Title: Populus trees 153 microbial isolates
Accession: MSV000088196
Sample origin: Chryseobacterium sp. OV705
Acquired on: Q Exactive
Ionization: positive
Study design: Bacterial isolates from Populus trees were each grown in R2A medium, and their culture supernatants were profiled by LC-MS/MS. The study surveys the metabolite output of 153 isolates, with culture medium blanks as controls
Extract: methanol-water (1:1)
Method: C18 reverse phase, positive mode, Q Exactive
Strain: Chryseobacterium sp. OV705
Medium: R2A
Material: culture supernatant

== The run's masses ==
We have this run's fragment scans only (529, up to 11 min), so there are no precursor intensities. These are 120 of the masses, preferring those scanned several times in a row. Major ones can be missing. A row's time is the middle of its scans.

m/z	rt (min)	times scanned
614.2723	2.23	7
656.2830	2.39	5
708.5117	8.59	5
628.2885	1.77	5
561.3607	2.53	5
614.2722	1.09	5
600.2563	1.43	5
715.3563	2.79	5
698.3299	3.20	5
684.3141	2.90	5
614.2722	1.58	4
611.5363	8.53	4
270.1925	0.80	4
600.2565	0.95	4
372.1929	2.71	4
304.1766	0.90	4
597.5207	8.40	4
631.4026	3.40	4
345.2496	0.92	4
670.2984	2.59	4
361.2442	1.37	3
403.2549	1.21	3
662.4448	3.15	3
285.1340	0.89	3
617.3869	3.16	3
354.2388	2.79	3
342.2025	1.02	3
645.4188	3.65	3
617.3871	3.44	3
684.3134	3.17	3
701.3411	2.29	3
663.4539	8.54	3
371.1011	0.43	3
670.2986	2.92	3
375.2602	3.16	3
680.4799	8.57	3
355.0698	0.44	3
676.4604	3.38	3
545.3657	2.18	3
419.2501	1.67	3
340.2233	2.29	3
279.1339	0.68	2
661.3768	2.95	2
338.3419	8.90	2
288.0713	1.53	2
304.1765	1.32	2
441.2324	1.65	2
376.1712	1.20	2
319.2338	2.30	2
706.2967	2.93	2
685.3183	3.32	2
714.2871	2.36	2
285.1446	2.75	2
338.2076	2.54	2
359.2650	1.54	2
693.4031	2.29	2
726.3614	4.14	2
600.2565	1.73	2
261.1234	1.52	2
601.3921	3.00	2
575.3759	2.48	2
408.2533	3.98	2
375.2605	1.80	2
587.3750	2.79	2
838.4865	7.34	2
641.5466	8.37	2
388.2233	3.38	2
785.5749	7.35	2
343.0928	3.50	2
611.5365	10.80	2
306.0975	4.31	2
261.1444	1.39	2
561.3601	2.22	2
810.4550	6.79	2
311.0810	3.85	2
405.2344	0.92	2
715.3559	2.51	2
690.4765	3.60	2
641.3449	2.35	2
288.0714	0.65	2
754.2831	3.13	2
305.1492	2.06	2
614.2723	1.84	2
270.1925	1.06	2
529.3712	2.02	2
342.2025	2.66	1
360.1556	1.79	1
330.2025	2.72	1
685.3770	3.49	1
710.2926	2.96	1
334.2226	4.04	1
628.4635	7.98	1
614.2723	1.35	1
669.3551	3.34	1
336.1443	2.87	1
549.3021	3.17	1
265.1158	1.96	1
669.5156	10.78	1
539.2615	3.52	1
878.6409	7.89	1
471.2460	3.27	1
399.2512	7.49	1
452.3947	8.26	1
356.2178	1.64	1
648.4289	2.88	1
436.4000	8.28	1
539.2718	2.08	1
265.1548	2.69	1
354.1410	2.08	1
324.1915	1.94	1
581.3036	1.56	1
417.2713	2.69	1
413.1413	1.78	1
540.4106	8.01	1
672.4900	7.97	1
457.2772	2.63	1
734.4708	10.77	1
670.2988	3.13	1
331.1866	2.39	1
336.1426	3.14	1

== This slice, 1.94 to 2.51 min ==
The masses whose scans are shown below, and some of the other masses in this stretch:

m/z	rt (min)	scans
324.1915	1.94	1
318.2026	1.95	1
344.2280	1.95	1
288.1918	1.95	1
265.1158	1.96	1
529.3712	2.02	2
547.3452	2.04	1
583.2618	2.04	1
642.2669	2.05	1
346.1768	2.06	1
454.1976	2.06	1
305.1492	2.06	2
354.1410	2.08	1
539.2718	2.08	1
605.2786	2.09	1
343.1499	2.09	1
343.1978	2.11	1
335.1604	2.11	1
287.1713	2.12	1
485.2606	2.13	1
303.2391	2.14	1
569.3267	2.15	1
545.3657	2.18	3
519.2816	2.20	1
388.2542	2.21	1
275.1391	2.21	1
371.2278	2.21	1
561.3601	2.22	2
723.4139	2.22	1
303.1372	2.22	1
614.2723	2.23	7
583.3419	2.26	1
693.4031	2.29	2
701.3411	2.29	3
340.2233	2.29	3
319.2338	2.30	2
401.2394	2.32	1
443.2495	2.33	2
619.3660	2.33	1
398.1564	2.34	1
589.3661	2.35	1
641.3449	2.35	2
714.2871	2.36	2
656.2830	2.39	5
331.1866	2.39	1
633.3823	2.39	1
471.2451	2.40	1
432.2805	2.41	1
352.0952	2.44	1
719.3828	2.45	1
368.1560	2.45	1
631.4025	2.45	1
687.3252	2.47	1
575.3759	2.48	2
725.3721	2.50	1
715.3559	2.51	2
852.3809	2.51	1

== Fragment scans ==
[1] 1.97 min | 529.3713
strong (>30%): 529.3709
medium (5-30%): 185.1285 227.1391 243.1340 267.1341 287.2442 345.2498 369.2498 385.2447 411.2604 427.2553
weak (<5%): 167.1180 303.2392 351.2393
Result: Ion C25H49N6O6+, likely [M+H]+ of C25H48N6O6; structure open.
Annotated peaks: 167.1180 = C9H15N2O+; 185.1285 = C9H17N2O2+; 227.1391 = C11H19N2O3+; 243.1340 = C11H19N2O4+; 267.1341 = C13H19N2O4+; 287.2442 = C14H31N4O2+; 303.2392 = C14H31N4O3+; 345.2498 = C16H33N4O4+; 351.2393 = C18H31N4O3+; 369.2498 = C18H33N4O4+; 385.2447 = C18H33N4O5+; 411.2604 = C20H35N4O5+; 427.2553 = C20H35N4O6+; 529.3709 = C25H49N6O6+ (precursor)
Chance of each structure for C25H48N6O6 [M+H]+: CC(=O)NCCCCCNC(=O)CCC(=O)NCCCCCNC(=O)CCC(=O)N(O)CCCCCN (in silico) (5%); CC(=O)NCCCCCNC(=O)CCC(=O)N(O)CCCCCNC(=O)CCC(=O)NCCCCCN (in silico) (4%); CC(=O)NCCCCCNC(=O)CCC(=O)NCCCCCNC(=O)CCC(=O)NCCCCCNO (3%); something else (88%)

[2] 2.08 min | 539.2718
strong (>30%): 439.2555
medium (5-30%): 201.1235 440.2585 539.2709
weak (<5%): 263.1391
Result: Tentative composition C25H39N4O9+. This ion alone may not settle the call.
Annotated peaks: 201.1235 = C9H17N2O3+; 263.1391 = C14H19N2O3+; 439.2555 = C21H35N4O6+; 539.2709 = C25H39N4O9+ (precursor)

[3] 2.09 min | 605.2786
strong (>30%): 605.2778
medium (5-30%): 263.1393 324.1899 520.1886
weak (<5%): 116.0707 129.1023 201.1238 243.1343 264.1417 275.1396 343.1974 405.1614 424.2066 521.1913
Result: By mass alone: 129.1023 C6H13N2O+, 116.0707 C5H10NO2+.

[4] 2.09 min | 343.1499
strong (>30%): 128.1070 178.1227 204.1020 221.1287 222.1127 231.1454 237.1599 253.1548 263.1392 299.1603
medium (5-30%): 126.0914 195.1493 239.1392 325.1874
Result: Tentative composition C15H23N2O7+.
Annotated peaks: 126.0914 = C7H12NO+; 128.1070 = C7H14NO+; 178.1227 = C11H16NO+; 195.1493 = C11H19N2O+; 204.1020 = C12H14NO2+; 221.1287 = C12H17N2O2+; 222.1127 = C12H16NO3+; 237.1599 = C13H21N2O2+; 239.1392 = C12H19N2O3+; 253.1548 = C13H21N2O3+ (loss of C2H2O4); 263.1392 = C14H19N2O3+ (loss of CH4O4); 299.1603 = C14H23N2O5+ (loss of CO2)

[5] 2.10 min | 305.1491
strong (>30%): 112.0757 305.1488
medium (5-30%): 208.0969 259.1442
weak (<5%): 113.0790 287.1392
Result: Ion C16H21N2O4+, likely [M+H]+ of C16H20N2O4; structure open. Class: Carboxylic acids and derivatives.
Annotated peaks: 112.0757 = C6H10NO+; 208.0969 = C11H14NO3+ (loss of C5H7NO); 259.1442 = C15H19N2O2+ (loss of CH2O2); 287.1392 = C16H19N2O3+ (loss of H2O); 305.1488 = C16H21N2O4+ (precursor)
Chance of each structure for C16H20N2O4 [M+H]+: CC(=O)N1CCCC1C(=O)NC(Cc1ccccc1)C(=O)O (23%); CC(=O)NC(Cc1ccccc1)C(=O)N1CCCC1C(=O)O (4%); something else (73%)

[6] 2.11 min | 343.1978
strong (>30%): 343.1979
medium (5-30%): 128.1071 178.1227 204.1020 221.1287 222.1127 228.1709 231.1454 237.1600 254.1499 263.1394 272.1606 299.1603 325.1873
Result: Tentative composition C15H27N4O5+.
Annotated peaks: 128.1071 = C7H14NO+; 178.1227 = C11H16NO+; 204.1020 = C12H14NO2+; 221.1287 = C12H17N2O2+; 222.1127 = C12H16NO3+; 228.1709 = C11H22N3O2+; 231.1454 = C9H19N4O3+; 237.1600 = C13H21N2O2+; 254.1499 = C12H20N3O3+ (loss of C3H7NO2); 263.1394 = C14H19N2O3+; 272.1606 = C12H22N3O4+ (loss of C3H5NO); 299.1603 = C14H23N2O5+ (loss of CH4N2); 325.1873 = C15H25N4O4+ (loss of H2O); 343.1979 = C15H27N4O5+ (precursor)

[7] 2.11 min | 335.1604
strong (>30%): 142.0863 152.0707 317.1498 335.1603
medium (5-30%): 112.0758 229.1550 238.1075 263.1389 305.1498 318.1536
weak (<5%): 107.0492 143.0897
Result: Ion C17H23N2O5+, likely [M+H]+ of C17H22N2O5; structure open.
Annotated peaks: 107.0492 = C7H7O+; 112.0758 = C6H10NO+; 142.0863 = C7H12NO2+; 152.0707 = C8H10NO2+; 238.1075 = C12H16NO4+ (loss of C5H7NO); 263.1389 = C14H19N2O3+ (loss of C3H4O2); 305.1498 = C16H21N2O4+ (loss of CH2O); 317.1498 = C17H21N2O4+ (loss of H2O); 335.1603 = C17H23N2O5+ (precursor)

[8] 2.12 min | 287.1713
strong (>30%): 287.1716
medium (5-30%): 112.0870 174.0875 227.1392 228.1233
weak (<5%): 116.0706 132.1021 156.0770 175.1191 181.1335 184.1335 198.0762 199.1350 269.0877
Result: Ion C12H23N4O4+, likely [M+H]+ of C12H22N4O4; structure open. Class: Carboxylic acids and derivatives.
Annotated peaks: 112.0870 = C5H10N3+; 116.0706 = C5H10NO2+; 132.1021 = C6H14NO2+; 156.0770 = C6H10N3O2+; 174.0875 = C6H12N3O3+; 175.1191 = C6H15N4O2+; 181.1335 = C10H17N2O+; 184.1335 = C10H18NO2+; 198.0762 = C9H12NO4+ (loss of C3H11N3); 227.1392 = C11H19N2O3+ (loss of CH4N2O); 228.1233 = C11H18NO4+ (loss of CH5N3); 287.1716 = C12H23N4O4+ (precursor)

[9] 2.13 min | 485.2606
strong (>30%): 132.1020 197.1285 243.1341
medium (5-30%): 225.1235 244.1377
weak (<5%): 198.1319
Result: Ion formula C22H37N4O8+; adduct and structure open.
Annotated peaks: 132.1020 = C6H14NO2+; 197.1285 = C10H17N2O2+; 225.1235 = C11H17N2O3+; 243.1341 = C11H19N2O4+

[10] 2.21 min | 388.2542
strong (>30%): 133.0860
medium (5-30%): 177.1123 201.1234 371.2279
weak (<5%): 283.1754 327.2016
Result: Octaethylene glycol, OCCOCCOCCOCCOCCOCCOCCOCCO; C16H34O9, [M+NH4]+. No standard was run. Class: Organooxygen compounds.
Annotated peaks: 133.0860 = C6H13O3+ (piece *CCOCCOCCO); 177.1123 = C8H17O4+ (piece *CCOCCOCCOCCO); 283.1754 = C12H27O7+ (piece *OCCOCCOCCOCCOCCOCCO); 327.2016 = C14H31O8+ (piece *OCCOCCOCCOCCOCCOCCOCCO); 371.2279 = C16H35O9+ (loss of NH3)
Chance of each structure for C16H34O9 [M+NH4]+: Octaethylene glycol, OCCOCCOCCOCCOCCOCCOCCOCCO (91%); something else (9%)

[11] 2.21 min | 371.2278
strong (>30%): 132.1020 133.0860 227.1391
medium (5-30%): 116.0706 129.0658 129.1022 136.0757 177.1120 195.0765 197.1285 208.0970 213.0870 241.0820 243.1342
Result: Appears at about the same time as scan 10, and the two masses fit one molecule, C16H34O9, as [M+NH4]+ there and [M+H]+ here. Going by this scan only: Tentative composition C17H31N4O5+.
Annotated peaks: 116.0706 = C5H10NO2+; 129.0658 = C5H9N2O2+; 129.1022 = C6H13N2O+; 132.1020 = C6H14NO2+; 136.0757 = C8H10NO+; 195.0765 = C9H11N2O3+; 197.1285 = C10H17N2O2+; 208.0970 = C11H14NO3+; 213.0870 = C9H13N2O4+; 227.1391 = C11H19N2O3+; 241.0820 = C10H13N2O5+; 243.1342 = C11H19N2O4+

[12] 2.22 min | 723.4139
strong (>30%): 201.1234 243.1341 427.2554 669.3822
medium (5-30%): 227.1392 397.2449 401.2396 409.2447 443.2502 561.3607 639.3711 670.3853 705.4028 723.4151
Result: Tentatively CC(=O)N(O)CCCCCNC(=O)CCC(=O)N(O)CCCCCNC(=O)CCC(=O)N(O)CCCCCNCC1(O)OC(CO)C(O)C1O or a related isomer (C31H58N6O13, [M+H]+). Class: Organooxygen compounds.
Annotated peaks: 201.1234 = C9H17N2O3+; 227.1392 = C11H19N2O3+; 243.1341 = C11H19N2O4+; 561.3607 = C25H49N6O8+; 669.3822 = C31H53N6O10+ (loss of 3 H2O); 705.4028 = C31H57N6O12+ (loss of H2O); 723.4151 = C31H59N6O13+ (precursor)
Chance of each structure for C31H58N6O13 [M+H]+: CC(=O)N(O)CCCCCNC(=O)CCC(=O)N(O)CCCCCNC(=O)CCC(=O)N(O)CCCCCNCC1(O)OC(CO)C(O)C1O (39%); something else (61%)

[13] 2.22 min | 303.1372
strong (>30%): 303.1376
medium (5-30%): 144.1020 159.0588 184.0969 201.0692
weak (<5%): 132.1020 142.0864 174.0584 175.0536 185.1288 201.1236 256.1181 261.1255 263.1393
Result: Ranked ion formulas (unconfirmed): C13H23N2O4S+, score 0.83. The first would be C13H22N2O4S as [M+H]+. If C13H23N2O4S+: assigned ions: 201.1236 C9H17N2O3+, 201.0692 C8H13N2O2S+, 185.1288 C9H17N2O2+, 184.0969 C9H14NO3+, 175.0536 C6H11N2O2S+, 174.0584 C7H12NO2S+, 159.0588 C6H11N2OS+, 144.1020 C7H14NO2+, 142.0864 C7H12NO2+, 132.1020 C6H14NO2+.

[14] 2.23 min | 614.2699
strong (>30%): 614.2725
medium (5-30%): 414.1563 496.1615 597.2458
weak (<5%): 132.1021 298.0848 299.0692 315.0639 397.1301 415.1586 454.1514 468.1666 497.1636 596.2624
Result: Ranked ion formulas (unconfirmed): C31H40N3O10+, score 0.31. By mass alone: 132.1021 C6H14NO2+.

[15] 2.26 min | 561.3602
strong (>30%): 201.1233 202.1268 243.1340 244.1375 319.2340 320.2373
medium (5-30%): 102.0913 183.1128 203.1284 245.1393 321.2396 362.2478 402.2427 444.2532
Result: [M+H]+ of C25H48N6O8, probably deferoxamine, CC(=O)N(O)CCCCCNC(=O)CCC(=O)N(O)CCCCCNC(=O)CCC(=O)N(O)CCCCCN. Class: Fatty Acyls.
Annotated peaks: 102.0913 = C5H12NO+; 183.1128 = C9H15N2O2+; 201.1233 = C9H17N2O3+; 243.1340 = C11H19N2O4+ (piece *C(=O)CCC(=O)NCCCCCN(O)C(C)=O); 319.2340 = C14H31N4O4+ (piece *N(O)CCCCCNC(=O)CCC(=O)N(O)CCCCCN)
Chance of each structure for C25H48N6O8 [M+H]+: deferoxamine, CC(=O)N(O)CCCCCNC(=O)CCC(=O)N(O)CCCCCNC(=O)CCC(=O)N(O)CCCCCN (83%); something else (17%)

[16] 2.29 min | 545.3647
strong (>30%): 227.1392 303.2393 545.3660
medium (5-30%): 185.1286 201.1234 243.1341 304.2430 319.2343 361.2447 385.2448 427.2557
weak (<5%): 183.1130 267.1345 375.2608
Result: Ion C25H49N6O7+, likely [M+H]+ of C25H48N6O7; structure open. Class: Fatty Acyls.
Annotated peaks: 183.1130 = C9H15N2O2+; 185.1286 = C9H17N2O2+; 201.1234 = C9H17N2O3+; 227.1392 = C11H19N2O3+; 243.1341 = C11H19N2O4+; 303.2393 = C14H31N4O3+; 319.2343 = C14H31N4O4+; 361.2447 = C16H33N4O5+; 375.2608 = C17H35N4O5+; 385.2448 = C18H33N4O5+; 427.2557 = C20H35N4O6+; 545.3660 = C25H49N6O7+ (precursor)
Chance of each structure for C25H48N6O7 [M+H]+: CC(=O)N(O)CCCCCNC(=O)CCC(=O)N(O)CCCCCNC(=O)CCC(=O)NCCCCCN (15%); CC(=O)NCCCCCNC(=O)CCC(=O)N(O)CCCCCNC(=O)CCC(=O)N(O)CCCCCN (8%); CC(=O)N(O)CCCCCNC(=O)CCC(=O)NCCCCCNC(=O)CCC(=O)N(O)CCCCCN (5%); something else (72%)

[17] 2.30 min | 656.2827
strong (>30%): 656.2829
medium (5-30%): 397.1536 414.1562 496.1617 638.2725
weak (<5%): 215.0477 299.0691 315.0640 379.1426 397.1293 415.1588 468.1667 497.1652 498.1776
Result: Neutral losses: H2O to 638.2725.

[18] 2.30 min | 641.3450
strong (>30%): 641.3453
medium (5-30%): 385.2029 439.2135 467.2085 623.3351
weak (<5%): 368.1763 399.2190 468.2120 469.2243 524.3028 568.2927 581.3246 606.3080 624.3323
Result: Ranked ion formulas (unconfirmed): C30H54N2NaO9S+, score 0.11. Neutral losses: H2O to 623.3351, H2O + NH3 to 606.3080.

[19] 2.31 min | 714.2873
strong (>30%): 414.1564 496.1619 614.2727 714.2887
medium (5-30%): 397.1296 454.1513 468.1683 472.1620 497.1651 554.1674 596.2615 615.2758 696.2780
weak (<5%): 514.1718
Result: Neutral losses: H2O to 696.2780.

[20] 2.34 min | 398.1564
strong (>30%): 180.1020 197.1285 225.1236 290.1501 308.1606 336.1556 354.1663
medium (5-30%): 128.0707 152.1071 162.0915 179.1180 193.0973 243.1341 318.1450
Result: Ranked ion formulas (unconfirmed): C17H24N3O8+, score 0.86. The first would be C17H23N3O8 as [M+H]+. If C17H24N3O8+: assigned product ions: 354.1663 C16H24N3O6+, 336.1556 C16H22N3O5+, 318.1450 C16H20N3O4+, 308.1606 C15H22N3O4+, 290.1501 C15H20N3O3+, 243.1341 C11H19N2O4+, 225.1236 C11H17N2O3+, 197.1285 C10H17N2O2+, 193.0973 C10H13N2O2+, 180.1020 C10H14NO2+, 179.1180 C10H15N2O+, 162.0915 C10H12NO+, 152.1071 C9H14NO+, 128.0707 C6H10NO2+. Neutral losses: CO2 to 354.1663.

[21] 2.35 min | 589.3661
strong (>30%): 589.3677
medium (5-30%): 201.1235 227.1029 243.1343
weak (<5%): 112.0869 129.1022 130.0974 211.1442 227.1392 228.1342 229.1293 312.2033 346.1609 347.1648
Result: Tentative composition C25H49N8O8+. A better scan would help confirm this.
Annotated peaks: 112.0869 = C5H10N3+; 129.1022 = C6H13N2O+; 130.0974 = C5H12N3O+; 201.1235 = C9H17N2O3+; 211.1442 = C11H19N2O2+; 227.1029 = C10H15N2O4+; 227.1392 = C11H19N2O3+; 228.1342 = C10H18N3O3+; 229.1293 = C9H17N4O3+; 243.1343 = C11H19N2O4+; 312.2033 = C14H26N5O3+; 346.1609 = C14H24N3O7+; 589.3677 = C25H49N8O8+ (precursor)

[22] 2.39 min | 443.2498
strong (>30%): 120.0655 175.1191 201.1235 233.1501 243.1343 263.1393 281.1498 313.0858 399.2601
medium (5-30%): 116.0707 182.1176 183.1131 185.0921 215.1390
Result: Tentative composition C20H35N4O7+.
Annotated peaks: 116.0707 = C5H10NO2+; 120.0655 = C4H10NO3+; 175.1191 = C6H15N4O2+; 182.1176 = C10H16NO2+; 183.1131 = C9H15N2O2+; 185.0921 = C8H13N2O3+; 201.1235 = C9H17N2O3+; 215.1390 = C10H19N2O3+; 233.1501 = C10H21N2O4+; 243.1343 = C11H19N2O4+; 263.1393 = C14H19N2O3+; 281.1498 = C14H21N2O4+; 399.2601 = C19H35N4O5+ (loss of CO2)

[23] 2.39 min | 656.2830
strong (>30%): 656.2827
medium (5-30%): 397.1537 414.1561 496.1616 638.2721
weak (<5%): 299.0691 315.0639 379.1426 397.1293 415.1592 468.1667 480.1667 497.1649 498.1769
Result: Ranked ion formulas (unconfirmed): C36H43NNaO9+, score 0.32. Neutral losses: H2O to 638.2721.

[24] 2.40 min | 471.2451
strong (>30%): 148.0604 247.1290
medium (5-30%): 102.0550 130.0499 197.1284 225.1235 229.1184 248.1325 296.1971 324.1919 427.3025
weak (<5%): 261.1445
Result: Ion C21H35N4O8+, likely [M+H]+ of C21H34N4O8; structure open. Class: Polypeptides.
Annotated peaks: 102.0550 = C4H8NO2+; 130.0499 = C5H8NO3+; 148.0604 = C5H10NO4+; 197.1284 = C10H17N2O2+; 225.1235 = C11H17N2O3+; 229.1184 = C10H17N2O4+; 247.1290 = C10H19N2O5+; 261.1445 = C11H21N2O5+; 296.1971 = C15H26N3O3+; 324.1919 = C16H26N3O4+

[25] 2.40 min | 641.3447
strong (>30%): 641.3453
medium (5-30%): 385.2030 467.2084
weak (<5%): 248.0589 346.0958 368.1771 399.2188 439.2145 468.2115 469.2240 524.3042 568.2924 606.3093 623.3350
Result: Ranked ion formulas (unconfirmed): C30H54N2NaO9S+, score 0.29. Neutral losses: H2O to 623.3350, H2O + NH3 to 606.3093.

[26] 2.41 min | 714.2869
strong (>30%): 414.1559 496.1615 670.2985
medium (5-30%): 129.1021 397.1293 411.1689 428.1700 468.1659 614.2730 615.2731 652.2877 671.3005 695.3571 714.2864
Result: Ranked ion formulas (unconfirmed): C35H44N3O13+, score 0.27. Neutral losses: CO2 to 670.2985. By mass alone: 129.1021 C6H13N2O+.

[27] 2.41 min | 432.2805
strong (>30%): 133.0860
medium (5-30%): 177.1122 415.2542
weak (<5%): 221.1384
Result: Nonaethylene glycol, OCCOCCOCCOCCOCCOCCOCCOCCOCCO; C18H38O10, [M+NH4]+. No standard was run.
Annotated peaks: 133.0860 = C6H13O3+ (piece *CCOCCOCCO); 177.1122 = C8H17O4+ (piece *CCOCCOCCOCCO); 221.1384 = C10H21O5+ (piece *CCOCCOCCOCCOCCO); 415.2542 = C18H39O10+ (loss of NH3)
Chance of each structure for C18H38O10 [M+NH4]+: Nonaethylene glycol, OCCOCCOCCOCCOCCOCCOCCOCCOCCO (91%); something else (9%)

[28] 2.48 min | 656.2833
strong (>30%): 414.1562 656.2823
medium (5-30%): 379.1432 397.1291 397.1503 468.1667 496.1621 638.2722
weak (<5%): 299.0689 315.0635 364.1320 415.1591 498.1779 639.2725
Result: Ranked ion formulas (unconfirmed): C36H43NNaO9+, score 0.09. Neutral losses: H2O to 638.2722.

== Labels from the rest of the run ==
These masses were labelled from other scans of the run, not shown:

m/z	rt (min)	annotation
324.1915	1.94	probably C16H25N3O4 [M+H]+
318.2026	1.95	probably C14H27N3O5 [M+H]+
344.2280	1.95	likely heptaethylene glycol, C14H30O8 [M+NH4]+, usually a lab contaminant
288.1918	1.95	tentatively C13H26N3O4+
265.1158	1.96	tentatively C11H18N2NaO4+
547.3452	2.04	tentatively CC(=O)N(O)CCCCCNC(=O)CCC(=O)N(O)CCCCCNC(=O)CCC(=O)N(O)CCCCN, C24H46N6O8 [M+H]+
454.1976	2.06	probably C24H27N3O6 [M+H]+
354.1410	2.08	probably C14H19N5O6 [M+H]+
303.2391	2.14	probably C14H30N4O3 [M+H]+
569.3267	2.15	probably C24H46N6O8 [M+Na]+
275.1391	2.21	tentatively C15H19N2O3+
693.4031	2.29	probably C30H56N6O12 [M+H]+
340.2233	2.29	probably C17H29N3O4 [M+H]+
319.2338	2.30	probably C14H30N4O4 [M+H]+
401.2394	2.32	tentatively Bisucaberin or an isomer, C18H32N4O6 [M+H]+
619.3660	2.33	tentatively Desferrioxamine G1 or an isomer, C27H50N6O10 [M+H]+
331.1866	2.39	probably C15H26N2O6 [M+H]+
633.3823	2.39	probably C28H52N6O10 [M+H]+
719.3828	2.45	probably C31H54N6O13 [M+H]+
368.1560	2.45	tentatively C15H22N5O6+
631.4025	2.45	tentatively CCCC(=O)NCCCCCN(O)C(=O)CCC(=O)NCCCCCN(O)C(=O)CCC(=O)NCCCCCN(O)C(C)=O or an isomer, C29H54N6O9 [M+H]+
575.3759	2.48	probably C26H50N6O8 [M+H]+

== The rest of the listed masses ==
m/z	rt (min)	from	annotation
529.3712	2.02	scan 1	probably C25H48N6O6 [M+H]+
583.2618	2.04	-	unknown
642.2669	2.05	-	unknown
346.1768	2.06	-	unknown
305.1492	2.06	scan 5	probably C16H20N2O4 [M+H]+
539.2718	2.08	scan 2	tentatively C25H39N4O9+
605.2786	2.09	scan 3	unknown
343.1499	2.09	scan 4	tentatively C15H23N2O7+
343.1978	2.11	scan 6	tentatively C15H27N4O5+
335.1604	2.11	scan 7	probably C17H22N2O5 [M+H]+
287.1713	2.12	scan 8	probably C12H22N4O4 [M+H]+
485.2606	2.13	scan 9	C22H37N4O8+
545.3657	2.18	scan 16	probably C25H48N6O7 [M+H]+
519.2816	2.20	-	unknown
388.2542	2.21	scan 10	Octaethylene glycol, C16H34O9 [M+NH4]+, usually a lab contaminant
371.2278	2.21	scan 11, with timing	tentatively C17H31N4O5+, though it may just be [M+H]+ of the molecule that gives 388.2542 (Octaethylene glycol), usually a lab contaminant
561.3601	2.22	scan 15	likely deferoxamine, C25H48N6O8 [M+H]+
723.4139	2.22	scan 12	tentatively CC(=O)N(O)CCCCCNC(=O)CCC(=O)N(O)CCCCCNC(=O)CCC(=O)N(O)CCCCCNCC1(O)OC(CO)C(O)C1O or an isomer, C31H58N6O13 [M+H]+
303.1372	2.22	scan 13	unknown
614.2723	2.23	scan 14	unknown
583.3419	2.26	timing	probably [M+Na]+ of the molecule that gives 561.3601 (likely deferoxamine)
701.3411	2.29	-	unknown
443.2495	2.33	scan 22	tentatively C20H35N4O7+
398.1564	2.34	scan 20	unknown
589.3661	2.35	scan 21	tentatively C25H49N8O8+
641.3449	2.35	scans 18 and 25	unknown
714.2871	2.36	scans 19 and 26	unknown
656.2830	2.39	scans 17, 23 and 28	unknown
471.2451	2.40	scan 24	probably C21H34N4O8 [M+H]+
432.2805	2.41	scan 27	Nonaethylene glycol, C18H38O10 [M+NH4]+, usually a lab contaminant
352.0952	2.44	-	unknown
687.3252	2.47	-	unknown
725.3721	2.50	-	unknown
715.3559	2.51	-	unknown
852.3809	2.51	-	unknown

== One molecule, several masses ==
- At 2.22 min, 2 masses probably come from one molecule, likely deferoxamine (C25H48N6O8): 561.3601 [M+H]+ and 583.3419 [M+Na]+.